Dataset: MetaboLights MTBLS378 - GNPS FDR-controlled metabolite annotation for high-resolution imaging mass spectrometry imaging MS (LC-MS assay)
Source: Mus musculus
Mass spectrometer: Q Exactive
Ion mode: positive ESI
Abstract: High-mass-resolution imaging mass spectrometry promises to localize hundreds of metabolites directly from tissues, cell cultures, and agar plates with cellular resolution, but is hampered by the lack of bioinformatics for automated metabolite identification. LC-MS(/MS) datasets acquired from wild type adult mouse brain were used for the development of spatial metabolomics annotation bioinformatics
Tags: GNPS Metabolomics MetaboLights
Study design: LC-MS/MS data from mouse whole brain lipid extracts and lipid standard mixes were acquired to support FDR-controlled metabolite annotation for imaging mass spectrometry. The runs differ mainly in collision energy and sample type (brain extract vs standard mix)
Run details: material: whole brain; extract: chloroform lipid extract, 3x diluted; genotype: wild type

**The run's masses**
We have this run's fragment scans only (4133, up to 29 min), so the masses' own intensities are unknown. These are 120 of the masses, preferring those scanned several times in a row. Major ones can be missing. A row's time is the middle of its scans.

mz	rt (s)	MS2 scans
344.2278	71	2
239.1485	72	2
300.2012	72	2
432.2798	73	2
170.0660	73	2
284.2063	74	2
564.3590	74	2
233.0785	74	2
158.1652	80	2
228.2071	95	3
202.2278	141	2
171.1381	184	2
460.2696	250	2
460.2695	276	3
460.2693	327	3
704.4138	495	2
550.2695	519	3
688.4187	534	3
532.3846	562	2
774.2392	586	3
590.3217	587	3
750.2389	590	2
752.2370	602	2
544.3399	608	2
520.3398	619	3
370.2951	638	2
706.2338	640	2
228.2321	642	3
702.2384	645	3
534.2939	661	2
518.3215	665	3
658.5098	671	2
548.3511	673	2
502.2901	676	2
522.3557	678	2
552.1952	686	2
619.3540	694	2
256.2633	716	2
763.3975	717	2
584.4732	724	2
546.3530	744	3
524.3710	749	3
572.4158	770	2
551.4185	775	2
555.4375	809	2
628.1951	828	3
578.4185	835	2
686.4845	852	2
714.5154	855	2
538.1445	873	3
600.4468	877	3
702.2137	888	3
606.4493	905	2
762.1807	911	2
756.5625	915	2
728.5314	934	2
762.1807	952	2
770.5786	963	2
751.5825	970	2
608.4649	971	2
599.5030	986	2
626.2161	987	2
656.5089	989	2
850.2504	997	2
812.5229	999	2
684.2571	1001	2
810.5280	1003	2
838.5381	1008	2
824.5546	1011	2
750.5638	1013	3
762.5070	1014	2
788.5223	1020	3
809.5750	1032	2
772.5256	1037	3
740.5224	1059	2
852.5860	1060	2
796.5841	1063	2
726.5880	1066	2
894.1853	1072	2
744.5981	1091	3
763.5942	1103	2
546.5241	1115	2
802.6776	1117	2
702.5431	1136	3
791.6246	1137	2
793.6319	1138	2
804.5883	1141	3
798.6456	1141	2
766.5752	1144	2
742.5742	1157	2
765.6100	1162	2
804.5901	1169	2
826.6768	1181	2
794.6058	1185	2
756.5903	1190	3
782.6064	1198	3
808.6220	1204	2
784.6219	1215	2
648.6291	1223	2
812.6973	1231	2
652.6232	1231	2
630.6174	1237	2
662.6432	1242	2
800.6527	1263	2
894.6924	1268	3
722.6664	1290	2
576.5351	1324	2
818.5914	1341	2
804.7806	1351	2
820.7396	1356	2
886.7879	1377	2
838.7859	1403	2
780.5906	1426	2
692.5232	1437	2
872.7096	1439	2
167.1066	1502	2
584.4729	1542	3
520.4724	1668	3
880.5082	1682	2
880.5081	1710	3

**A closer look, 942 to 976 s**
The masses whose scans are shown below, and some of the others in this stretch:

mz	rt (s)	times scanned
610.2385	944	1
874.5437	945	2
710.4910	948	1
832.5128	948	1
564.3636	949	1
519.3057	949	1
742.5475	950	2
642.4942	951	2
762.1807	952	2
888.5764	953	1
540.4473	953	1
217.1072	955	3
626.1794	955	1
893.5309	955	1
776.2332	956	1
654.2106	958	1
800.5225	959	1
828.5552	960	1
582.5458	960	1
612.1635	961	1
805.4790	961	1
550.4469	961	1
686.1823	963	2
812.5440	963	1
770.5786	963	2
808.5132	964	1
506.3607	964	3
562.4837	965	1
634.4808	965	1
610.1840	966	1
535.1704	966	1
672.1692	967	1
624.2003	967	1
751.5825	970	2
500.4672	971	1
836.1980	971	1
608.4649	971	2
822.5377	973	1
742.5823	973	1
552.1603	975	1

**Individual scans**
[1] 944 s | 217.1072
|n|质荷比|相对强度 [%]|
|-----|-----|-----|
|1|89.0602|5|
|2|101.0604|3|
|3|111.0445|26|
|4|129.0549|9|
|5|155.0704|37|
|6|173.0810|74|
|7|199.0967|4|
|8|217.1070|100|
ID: Composition C10H17O5+; not identified further. A better scan would help confirm this. Confidence 0.97.
Assigned peaks: m/z 89.0602 C4H9O2+ | m/z 111.0445 C6H7O2+ | m/z 129.0549 C6H9O3+ (C4H8O2 lost) | m/z 155.0704 C8H11O3+ (C2H6O2 lost) | m/z 173.0810 C8H13O4+ (C2H4O lost) | m/z 199.0967 C10H15O4+ (H2O lost) | m/z 217.1070 C10H17O5+ (precursor)

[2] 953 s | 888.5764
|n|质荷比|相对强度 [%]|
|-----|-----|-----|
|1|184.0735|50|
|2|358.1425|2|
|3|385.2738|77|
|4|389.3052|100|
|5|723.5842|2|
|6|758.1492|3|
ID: Composition C50H83NO10P+; not identified further. Confidence 0.90. Class: Glycerophospholipids.
Assigned peaks: m/z 385.2738 C25H37O3+ | m/z 389.3052 C25H41O3+

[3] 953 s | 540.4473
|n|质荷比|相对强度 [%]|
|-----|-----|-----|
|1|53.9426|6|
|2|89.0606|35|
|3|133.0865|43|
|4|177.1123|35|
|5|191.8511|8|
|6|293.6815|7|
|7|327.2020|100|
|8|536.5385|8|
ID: [M+NH4]+ of C28H58O8; a weak lead is CCCCCCCCCCCCCCOCCOCCOCCOCCOCCOCCOCCO or something close to it. Confidence 0.59.
Assigned peaks: m/z 327.2020 C14H31O8+

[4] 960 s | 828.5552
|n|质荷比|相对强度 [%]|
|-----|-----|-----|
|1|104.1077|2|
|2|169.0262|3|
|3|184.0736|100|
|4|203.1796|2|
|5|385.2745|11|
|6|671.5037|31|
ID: phosphatidylcholine; PC 40:9; C48H78NO8P; [M+H]+.
Assigned peaks: m/z 385.2745 C25H37O3+

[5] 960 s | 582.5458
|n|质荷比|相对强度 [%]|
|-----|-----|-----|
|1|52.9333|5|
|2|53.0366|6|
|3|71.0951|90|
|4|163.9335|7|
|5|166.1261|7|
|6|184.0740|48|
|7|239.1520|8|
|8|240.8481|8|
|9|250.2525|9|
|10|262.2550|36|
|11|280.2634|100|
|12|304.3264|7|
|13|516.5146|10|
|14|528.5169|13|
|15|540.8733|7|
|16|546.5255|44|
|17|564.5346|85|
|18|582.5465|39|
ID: Neutral losses: H2O to 564.5346, 2 H2O to 546.5255.

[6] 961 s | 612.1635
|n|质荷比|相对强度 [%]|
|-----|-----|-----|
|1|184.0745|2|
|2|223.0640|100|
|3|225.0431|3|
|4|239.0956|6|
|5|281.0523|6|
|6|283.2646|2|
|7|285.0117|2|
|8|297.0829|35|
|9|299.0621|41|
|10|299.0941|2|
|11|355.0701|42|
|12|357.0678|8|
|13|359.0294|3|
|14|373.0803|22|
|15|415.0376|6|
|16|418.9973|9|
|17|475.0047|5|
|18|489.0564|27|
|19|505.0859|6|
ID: Likely siloxane background ion. A better scan would help confirm this. Confidence 0.93.

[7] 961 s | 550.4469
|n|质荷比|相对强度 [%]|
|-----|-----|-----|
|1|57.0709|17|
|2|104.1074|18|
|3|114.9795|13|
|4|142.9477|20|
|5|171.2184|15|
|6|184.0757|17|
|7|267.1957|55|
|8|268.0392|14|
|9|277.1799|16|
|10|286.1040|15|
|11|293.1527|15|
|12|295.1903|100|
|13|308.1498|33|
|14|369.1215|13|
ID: Tentative composition C33H60NO5+. Confidence 0.55.
Assigned peaks: m/z 57.0709 C4H9+ | m/z 104.1074 C5H14NO+ | m/z 267.1957 C16H27O3+ | m/z 277.1799 C17H25O3+ | m/z 295.1903 C17H27O4+

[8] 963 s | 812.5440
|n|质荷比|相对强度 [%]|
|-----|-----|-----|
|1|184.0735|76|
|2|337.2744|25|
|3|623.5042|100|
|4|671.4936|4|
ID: phosphatidylglycerol (or its isomer BMP); PG 38:6; C44H75O10P; [M+NH4]+.
Assigned peaks: m/z 337.2744 C21H37O3+

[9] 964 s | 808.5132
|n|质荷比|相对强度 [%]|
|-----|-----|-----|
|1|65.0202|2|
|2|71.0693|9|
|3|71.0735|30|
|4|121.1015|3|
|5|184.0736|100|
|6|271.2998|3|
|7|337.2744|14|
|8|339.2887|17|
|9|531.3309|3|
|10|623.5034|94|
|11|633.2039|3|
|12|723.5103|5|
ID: [M+H]+ of PS 38:6, C44H74NO10P (rule-based lipid annotation). Sum composition; the individual chains are not resolved.
Assigned peaks: m/z 337.2744 C21H37O3+ | m/z 339.2887 C21H39O3+

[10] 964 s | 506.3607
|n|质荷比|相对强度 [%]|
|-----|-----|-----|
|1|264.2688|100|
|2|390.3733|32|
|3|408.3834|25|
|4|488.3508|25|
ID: Likely the lipid CerP 26:1;O2 (C26H52NO6P, [M+H]+). Confidence 0.80.
Assigned peaks: m/z 264.2688 C18H34N+ | m/z 408.3834 C26H50NO2+ (H3PO4 lost) | m/z 488.3508 C26H51NO5P+ (H2O lost)

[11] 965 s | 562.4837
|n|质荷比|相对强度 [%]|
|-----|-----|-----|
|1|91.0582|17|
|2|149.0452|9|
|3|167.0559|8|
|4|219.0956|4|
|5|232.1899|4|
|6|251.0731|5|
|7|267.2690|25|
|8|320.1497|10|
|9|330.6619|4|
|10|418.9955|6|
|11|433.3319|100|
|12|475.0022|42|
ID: Tentative composition C35H64NO4+. Confidence 0.54.
Assigned peaks: m/z 267.2690 C18H35O+ | m/z 433.3319 C27H45O4+

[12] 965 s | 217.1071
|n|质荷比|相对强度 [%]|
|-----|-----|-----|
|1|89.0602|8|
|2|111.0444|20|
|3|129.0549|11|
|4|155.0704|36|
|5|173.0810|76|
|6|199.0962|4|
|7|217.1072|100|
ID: Tentatively Lactone G (AA-DEG), O=C1CCCCC(=O)OCCOCCO1 (C10H16O5, [M+H]+). A better scan would help confirm this. Confidence 0.58.
Ranked candidates for C10H16O5 [M+H]+: 0.58 Lactone G (AA-DEG), O=C1CCCCC(=O)OCCOCCO1 | 0.42 other
Assigned peaks: m/z 89.0602 C4H9O2+ | m/z 111.0444 C6H7O2+ | m/z 129.0549 C6H9O3+ (C4H8O2 lost) | m/z 155.0704 C8H11O3+ (C2H6O2 lost) | m/z 173.0810 C8H13O4+ (C2H4O lost) | m/z 199.0962 C10H15O4+ (H2O lost) | m/z 217.1072 C10H17O5+ (precursor)

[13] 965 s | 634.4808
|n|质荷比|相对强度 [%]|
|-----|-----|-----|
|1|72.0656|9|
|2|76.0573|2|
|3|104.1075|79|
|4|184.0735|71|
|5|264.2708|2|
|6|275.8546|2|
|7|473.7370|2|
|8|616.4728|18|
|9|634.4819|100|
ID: Likely formula C34H68NO7P ([M+H]+, ion C34H69NO7P+). Confidence 0.99.
Assigned peaks: m/z 104.1075 C5H14NO+ | m/z 616.4728 C34H67NO6P+ (H2O lost) | m/z 634.4819 C34H69NO7P+ (precursor)

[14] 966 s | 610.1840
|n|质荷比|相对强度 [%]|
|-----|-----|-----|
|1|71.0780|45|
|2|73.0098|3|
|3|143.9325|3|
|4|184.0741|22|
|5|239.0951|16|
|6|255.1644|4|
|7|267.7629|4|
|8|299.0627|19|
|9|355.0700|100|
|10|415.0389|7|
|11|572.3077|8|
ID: Likely siloxane background ion. A better scan would help confirm this. Confidence 0.93.

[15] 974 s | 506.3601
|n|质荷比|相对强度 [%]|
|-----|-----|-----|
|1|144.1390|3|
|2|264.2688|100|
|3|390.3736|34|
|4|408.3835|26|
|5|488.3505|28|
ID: Likely the lipid CerP 26:1;O2 (C26H52NO6P, [M+H]+). Confidence 0.80.
Assigned peaks: m/z 264.2688 C18H34N+ | m/z 408.3835 C26H50NO2+ (H3PO4 lost) | m/z 488.3505 C26H51NO5P+ (H2O lost)

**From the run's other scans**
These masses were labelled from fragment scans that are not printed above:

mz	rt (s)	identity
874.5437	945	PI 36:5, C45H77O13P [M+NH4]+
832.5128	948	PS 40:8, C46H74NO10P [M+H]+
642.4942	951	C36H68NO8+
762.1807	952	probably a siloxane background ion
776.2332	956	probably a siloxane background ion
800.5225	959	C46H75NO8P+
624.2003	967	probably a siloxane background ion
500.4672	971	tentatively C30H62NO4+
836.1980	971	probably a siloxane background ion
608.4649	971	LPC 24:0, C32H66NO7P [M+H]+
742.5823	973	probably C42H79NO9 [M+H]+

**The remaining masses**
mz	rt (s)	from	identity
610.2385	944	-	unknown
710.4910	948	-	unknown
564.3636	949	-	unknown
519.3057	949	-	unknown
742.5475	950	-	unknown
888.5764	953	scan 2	C50H83NO10P+
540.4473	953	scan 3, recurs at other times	tentatively CCCCCCCCCCCCCCOCCOCCOCCOCCOCCOCCOCCO or an isomer, C28H58O8 [M+NH4]+, usually a lab contaminant (perhaps background, or a peak's tail)
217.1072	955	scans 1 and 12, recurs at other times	tentatively Lactone G (AA-DEG), C10H16O5 [M+H]+, usually a lab contaminant (perhaps background, or a peak's tail)
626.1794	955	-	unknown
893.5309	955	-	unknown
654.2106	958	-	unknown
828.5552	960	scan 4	PC 40:9, C48H78NO8P [M+H]+
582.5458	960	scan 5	unknown
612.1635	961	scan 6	probably a siloxane background ion
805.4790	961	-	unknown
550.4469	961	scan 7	tentatively C33H60NO5+
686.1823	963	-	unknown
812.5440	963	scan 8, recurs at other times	PG 38:6 or its isomer BMP, C44H75O10P [M+NH4]+ (perhaps background, or a peak's tail)
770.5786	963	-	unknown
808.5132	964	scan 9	PS 38:6, C44H74NO10P [M+H]+
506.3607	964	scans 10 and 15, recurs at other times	likely CerP 26:1;O2, C26H52NO6P [M+H]+, often an added standard (perhaps background, or a peak's tail)
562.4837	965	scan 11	tentatively C35H64NO4+
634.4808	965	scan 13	probably C34H68NO7P [M+H]+
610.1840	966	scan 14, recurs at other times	probably a siloxane background ion (perhaps background, or a peak's tail)
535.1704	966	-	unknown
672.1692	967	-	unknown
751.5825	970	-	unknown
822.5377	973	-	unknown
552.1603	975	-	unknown